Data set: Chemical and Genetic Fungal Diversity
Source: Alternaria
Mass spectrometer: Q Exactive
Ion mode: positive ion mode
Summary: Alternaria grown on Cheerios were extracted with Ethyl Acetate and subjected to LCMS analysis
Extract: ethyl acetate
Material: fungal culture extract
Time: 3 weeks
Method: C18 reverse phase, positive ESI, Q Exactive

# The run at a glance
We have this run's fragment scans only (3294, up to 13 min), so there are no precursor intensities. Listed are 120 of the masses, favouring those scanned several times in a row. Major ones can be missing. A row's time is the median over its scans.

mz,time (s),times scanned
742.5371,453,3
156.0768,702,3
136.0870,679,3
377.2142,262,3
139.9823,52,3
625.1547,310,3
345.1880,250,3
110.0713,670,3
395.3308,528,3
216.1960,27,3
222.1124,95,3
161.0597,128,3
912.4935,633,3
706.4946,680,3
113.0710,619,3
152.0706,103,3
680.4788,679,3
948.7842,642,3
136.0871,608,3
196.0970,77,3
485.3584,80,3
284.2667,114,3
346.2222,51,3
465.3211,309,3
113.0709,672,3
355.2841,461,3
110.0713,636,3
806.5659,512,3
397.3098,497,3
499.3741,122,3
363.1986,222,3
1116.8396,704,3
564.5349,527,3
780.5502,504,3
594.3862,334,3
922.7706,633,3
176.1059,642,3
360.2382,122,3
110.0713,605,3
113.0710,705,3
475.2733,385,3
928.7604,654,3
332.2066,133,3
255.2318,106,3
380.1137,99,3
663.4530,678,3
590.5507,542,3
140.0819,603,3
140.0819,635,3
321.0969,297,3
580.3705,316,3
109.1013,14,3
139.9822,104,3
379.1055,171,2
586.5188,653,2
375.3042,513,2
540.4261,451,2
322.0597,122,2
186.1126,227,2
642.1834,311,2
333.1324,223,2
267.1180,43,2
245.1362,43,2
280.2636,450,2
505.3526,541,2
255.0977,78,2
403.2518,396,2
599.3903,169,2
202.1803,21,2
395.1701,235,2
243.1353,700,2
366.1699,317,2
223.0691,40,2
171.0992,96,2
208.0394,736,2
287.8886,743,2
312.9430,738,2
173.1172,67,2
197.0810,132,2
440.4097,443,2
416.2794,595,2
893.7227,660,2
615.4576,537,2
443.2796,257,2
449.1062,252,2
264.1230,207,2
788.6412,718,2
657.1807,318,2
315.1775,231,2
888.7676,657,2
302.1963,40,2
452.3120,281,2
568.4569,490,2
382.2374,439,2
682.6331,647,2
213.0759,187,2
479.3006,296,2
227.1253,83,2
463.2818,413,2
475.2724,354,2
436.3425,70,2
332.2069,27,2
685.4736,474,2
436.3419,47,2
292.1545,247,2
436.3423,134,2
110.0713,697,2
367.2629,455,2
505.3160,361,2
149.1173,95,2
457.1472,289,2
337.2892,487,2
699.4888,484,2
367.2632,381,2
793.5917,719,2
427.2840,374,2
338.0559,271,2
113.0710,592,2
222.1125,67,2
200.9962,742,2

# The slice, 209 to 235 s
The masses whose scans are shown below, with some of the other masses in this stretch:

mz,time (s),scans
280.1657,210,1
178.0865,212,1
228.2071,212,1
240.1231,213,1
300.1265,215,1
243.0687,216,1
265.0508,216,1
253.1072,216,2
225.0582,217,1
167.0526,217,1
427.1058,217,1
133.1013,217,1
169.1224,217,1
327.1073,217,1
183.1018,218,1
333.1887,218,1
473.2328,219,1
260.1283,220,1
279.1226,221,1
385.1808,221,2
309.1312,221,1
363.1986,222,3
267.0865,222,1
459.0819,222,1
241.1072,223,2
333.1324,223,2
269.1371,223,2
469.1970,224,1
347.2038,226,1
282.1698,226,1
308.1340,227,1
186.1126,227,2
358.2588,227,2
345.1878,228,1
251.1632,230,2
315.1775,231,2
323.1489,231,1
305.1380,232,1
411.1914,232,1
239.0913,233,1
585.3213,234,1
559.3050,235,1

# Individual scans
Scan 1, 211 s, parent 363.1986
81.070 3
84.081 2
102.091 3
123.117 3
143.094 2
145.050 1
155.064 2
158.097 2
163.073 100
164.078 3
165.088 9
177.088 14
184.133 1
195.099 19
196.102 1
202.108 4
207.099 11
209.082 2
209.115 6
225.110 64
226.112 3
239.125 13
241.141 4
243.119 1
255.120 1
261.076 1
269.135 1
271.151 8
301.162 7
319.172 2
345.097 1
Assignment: Peaks explained: 301.162 C11H21N6O4+, 271.151 C10H19N6O3+, 195.099 C7H11N6O+, 177.088 C7H9N6+, 165.088 C6H9N6+, 163.073 C6H7N6+. Ion C13H27N6O6+, likely [M+H]+ of C13H26N6O6; structure open. Confidence 0.94. Likely class: Organonitrogen compounds.
Candidates for C13H26N6O6 [M+H]+, with the chance of each: COCN(CO)c1nc(N(CO)COC)nc(N(COC)COC)n1 (47%); COCN(COC)c1nc(N(CO)CO)nc(N(COC)COC)n1 (21%); COCN(CO)c1nc(N(COC)COC)nc(N(CO)C(C)O)n1 (3%); none of these (29%)

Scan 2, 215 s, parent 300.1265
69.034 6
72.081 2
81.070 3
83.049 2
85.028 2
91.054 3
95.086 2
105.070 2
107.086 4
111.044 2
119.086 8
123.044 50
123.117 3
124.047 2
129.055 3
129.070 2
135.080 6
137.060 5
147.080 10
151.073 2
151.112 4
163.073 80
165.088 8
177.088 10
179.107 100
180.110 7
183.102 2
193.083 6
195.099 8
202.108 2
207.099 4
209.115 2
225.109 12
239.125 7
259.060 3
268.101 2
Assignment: Small ions: 137.060 C8H9O2+, 135.080 C9H11O+, 123.044 C7H7O2+, 119.086 C9H11+, 69.034 C4H5O+.

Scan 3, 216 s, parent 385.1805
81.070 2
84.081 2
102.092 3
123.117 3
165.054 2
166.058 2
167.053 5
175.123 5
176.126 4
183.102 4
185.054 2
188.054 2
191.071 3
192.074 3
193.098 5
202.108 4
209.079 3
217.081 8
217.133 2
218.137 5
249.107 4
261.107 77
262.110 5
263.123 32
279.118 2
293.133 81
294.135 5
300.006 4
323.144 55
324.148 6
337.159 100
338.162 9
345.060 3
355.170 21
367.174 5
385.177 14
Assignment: Elutes with scan 1, and together they fit one molecule, C13H26N6O6, as [M+H]+ there and [M+Na]+ here. So this ion is probably C13H26N6NaO6+.
Candidates for C13H26N6O6 [M+Na]+, with the chance of each: COCN(CO)c1nc(N(CO)COC)nc(N(COC)COC)n1 (43%); COCN(COC)c1nc(N(CO)CO)nc(N(COC)COC)n1 (8%); none of these (49%)

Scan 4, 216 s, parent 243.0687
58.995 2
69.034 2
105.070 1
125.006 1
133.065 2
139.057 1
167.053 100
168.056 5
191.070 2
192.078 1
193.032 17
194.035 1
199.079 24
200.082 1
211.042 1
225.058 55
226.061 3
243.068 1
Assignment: Fragment formulas: 225.058 C11H13O3S+, 167.053 C9H11OS+. The ion is C11H15O4S+. Confidence 0.99.

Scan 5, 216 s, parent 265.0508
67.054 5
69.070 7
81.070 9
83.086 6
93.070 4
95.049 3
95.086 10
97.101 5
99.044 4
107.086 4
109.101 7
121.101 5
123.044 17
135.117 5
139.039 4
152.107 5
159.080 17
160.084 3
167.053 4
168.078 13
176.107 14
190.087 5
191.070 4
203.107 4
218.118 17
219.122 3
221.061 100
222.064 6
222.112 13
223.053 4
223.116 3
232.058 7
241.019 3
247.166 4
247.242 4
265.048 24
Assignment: Ion C11H14NaO4S+, likely [M+Na]+ of C11H14O4S; structure open. Another ion of the same compound would help confirm this. Confidence 0.92.

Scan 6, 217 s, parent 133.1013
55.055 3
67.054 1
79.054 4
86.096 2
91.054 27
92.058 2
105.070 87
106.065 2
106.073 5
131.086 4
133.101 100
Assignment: Fragment formulas: 105.070 C8H9+, 91.054 C7H7+, 79.054 C6H7+. The ion is C10H13+. Confidence 1.00.

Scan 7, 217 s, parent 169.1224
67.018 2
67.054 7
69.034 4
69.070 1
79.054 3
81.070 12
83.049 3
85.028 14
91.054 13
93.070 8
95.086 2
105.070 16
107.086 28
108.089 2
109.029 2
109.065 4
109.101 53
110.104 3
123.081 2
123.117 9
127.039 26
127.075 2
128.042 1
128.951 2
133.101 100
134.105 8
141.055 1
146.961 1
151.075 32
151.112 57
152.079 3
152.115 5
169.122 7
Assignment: Peaks explained: 151.112 C10H15O+, 133.101 C10H13+, 109.101 C8H13+, 107.086 C8H11+, 105.070 C8H9+, 85.028 C4H5O2+. The ion is C10H17O2+. Confidence 1.00.

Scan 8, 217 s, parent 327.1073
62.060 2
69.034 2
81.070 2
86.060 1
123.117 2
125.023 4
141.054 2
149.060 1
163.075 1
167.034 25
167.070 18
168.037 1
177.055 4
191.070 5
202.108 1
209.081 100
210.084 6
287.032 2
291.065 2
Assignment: Fragments: 209.081 C11H13O4+, 167.034 C8H7O4+. Ion formula probably C15H19O8+. Confidence 0.86.

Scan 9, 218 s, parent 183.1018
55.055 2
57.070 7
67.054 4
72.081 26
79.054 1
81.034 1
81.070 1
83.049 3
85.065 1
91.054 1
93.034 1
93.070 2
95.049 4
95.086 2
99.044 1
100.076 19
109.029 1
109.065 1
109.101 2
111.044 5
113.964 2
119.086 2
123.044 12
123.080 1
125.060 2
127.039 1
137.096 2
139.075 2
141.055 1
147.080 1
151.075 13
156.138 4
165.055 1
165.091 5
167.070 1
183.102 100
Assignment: Neutral losses: H2O to 165.091, CH4O to 151.075. Peaks explained: 165.091 C10H13O2+, 151.075 C9H11O2+, 123.044 C7H7O2+, 57.070 C4H9+. The ion is C10H15O3+. Confidence 0.98.

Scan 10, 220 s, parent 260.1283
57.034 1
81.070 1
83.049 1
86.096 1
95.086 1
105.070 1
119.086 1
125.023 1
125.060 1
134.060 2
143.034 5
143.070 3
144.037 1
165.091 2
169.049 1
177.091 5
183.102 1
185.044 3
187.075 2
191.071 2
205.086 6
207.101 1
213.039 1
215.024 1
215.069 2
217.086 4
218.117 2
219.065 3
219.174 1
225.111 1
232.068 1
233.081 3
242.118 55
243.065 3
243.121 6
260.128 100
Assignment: Peaks explained: 242.118 C15H16NO2+, 218.117 C13H16NO2+, 217.086 C13H13O3+, 205.086 C12H13O3+, 177.091 C11H13O2+, 143.070 C7H11O3+. The ion is C15H18NO3+. Confidence 1.00.

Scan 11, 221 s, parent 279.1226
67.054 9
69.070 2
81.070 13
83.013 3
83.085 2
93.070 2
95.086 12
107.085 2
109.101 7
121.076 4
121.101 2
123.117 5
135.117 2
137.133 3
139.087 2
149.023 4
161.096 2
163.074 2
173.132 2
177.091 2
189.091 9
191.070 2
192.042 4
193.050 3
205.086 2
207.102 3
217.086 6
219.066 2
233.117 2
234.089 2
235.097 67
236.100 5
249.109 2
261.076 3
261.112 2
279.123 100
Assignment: Ion C15H19O5+, likely [M+H]+ of C15H18O5; structure open. Confidence 0.97.

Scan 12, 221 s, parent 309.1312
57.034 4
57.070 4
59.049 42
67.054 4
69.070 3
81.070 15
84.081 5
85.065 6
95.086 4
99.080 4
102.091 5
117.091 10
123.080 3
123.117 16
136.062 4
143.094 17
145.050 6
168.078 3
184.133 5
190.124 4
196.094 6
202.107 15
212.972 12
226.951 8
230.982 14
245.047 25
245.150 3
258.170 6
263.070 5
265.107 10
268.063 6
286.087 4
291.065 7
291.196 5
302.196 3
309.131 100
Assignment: Small ions: 145.050 C6H9O4+, 123.117 C9H15+, 117.091 C6H13O2+, 81.070 C6H9+, 59.049 C3H7O+.

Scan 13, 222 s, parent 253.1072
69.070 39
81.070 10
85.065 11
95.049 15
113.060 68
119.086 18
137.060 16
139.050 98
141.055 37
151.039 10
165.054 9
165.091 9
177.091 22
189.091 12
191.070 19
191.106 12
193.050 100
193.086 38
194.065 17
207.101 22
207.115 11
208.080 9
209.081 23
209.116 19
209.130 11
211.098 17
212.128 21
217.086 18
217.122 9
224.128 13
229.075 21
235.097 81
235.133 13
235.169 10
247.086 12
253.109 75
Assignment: Assigned product ions: 235.097 C13H15O4+, 193.086 C11H13O3+, 193.050 C10H9O4+, 141.055 C7H9O3+, 113.060 C6H9O2+, 69.070 C5H9+. The ion is C13H17O5+. Confidence 1.00.

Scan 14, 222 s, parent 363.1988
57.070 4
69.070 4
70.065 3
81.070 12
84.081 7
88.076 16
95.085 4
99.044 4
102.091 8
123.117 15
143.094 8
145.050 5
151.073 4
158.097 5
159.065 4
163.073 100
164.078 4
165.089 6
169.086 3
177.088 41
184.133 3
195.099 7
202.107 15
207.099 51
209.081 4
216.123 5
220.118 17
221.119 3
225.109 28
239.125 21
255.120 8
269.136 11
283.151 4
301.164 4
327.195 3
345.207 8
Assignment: Fragments: 220.118 C9H18NO5+, 177.088 C7H9N6+, 163.073 C6H7N6+. Ion C13H27N6O6+, likely [M+H]+ of C13H26N6O6; structure open. Confidence 0.86. Likely class: Organonitrogen compounds.
Candidates for C13H26N6O6 [M+H]+, with the chance of each: COCN(CO)c1nc(N(CO)COC)nc(N(COC)COC)n1 (46%); COCN(COC)c1nc(N(CO)CO)nc(N(COC)COC)n1 (23%); none of these (31%)

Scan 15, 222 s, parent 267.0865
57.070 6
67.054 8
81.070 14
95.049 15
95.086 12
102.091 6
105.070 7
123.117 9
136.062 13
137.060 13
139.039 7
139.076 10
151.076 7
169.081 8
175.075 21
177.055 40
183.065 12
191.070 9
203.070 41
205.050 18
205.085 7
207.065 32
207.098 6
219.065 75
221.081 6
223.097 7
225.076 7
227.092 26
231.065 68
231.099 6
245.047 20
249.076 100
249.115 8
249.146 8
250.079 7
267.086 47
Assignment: Fragment formulas: 249.076 C13H13O5+, 231.065 C13H11O4+, 219.065 C12H11O4+. The ion is C13H15O6+. Confidence 1.00.

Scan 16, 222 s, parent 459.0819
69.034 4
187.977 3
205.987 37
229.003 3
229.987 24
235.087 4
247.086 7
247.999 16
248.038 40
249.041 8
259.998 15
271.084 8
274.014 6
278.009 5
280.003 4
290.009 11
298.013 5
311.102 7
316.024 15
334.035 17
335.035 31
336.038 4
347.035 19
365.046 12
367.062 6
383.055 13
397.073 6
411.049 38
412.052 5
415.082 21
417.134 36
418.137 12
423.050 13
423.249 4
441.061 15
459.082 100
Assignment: Small ions: 69.034 C4H5O+.

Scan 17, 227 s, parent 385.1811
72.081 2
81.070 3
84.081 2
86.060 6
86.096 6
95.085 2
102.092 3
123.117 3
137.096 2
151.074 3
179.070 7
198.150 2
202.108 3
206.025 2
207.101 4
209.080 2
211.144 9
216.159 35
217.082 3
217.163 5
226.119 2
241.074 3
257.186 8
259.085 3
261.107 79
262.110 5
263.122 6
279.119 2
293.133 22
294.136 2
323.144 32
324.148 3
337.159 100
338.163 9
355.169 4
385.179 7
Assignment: This mass peaks at the same time as that of scan 1, and the two masses fit one molecule, C13H26N6O6, as [M+H]+ there and [M+Na]+ here. That would make the ion C13H26N6NaO6+.
Candidates for C13H26N6O6 [M+Na]+, with the chance of each: COCN(COC)c1nc(N(CO)CO)nc(N(COC)COC)n1 (32%); COCN(CO)c1nc(N(CO)COC)nc(N(COC)COC)n1 (12%); none of these (56%)

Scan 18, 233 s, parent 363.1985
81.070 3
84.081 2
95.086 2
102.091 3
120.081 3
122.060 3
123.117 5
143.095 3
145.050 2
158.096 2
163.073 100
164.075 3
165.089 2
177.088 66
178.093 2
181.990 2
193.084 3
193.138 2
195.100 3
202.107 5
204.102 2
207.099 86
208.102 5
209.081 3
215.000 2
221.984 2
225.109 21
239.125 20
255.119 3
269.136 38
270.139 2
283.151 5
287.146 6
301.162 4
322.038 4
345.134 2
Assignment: Fragments: 269.136 C10H17N6O3+, 177.088 C7H9N6+, 163.073 C6H7N6+. Ion C13H27N6O6+, likely [M+H]+ of C13H26N6O6; structure open. Confidence 0.93. Likely class: Organonitrogen compounds.
Candidates for C13H26N6O6 [M+H]+, with the chance of each: COCN(CO)c1nc(N(CO)COC)nc(N(COC)COC)n1 (46%); COCN(COC)c1nc(N(CO)CO)nc(N(COC)COC)n1 (23%); none of these (31%)

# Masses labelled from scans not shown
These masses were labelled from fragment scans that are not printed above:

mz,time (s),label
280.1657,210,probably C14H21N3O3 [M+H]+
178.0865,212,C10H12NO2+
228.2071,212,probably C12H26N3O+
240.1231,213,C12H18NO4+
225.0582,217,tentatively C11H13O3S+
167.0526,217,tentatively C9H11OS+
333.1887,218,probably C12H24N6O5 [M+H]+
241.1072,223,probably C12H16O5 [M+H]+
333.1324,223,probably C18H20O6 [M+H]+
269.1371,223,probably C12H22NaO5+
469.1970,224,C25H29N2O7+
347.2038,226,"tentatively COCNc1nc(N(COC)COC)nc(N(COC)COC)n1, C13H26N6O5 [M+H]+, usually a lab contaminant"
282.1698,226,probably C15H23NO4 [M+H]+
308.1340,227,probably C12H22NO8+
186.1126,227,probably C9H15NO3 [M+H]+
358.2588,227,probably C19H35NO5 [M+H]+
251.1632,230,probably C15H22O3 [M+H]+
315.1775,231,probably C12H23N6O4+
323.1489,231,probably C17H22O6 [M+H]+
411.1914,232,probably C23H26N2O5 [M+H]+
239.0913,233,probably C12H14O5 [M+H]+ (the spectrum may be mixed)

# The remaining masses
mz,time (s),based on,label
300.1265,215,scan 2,unknown
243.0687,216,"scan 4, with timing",probably [M+H]+ of the molecule that gives 265.0508 (C11H14O4S)
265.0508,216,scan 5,probably C11H14O4S [M+Na]+
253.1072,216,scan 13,C13H17O5+
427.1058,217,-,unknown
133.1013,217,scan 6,C10H13+
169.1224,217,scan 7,C10H17O2+
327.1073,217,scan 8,tentatively C15H19O8+
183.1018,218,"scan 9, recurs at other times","C10H15O3+ (perhaps background, or a peak's tail)"
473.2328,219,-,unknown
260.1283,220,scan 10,C15H18NO3+
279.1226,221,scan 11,probably C15H18O5 [M+H]+
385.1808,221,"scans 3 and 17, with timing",probably [M+Na]+ of the molecule that gives 363.1986 (C13H26N6O6)
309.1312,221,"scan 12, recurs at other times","unknown (perhaps background, or a peak's tail)"
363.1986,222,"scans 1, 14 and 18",probably C13H26N6O6 [M+H]+
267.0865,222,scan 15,C13H15O6+
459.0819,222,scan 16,unknown
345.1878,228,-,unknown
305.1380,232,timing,probably [M+H-H2O]+ of the molecule that gives 323.1489 (C17H22O6)
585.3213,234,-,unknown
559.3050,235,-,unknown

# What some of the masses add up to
- At 216 s, 2 masses probably come from one molecule, C11H14O4S: 265.0508 [M+Na]+ and 243.0687 [M+H]+.
- At 222 s, 2 masses probably come from one molecule, C13H26N6O6: 363.1986 [M+H]+ and 385.1808 [M+Na]+.
- At 231 s, 2 masses probably come from one molecule, C17H22O6: 323.1489 [M+H]+ and 305.1380 [M+H-H2O]+.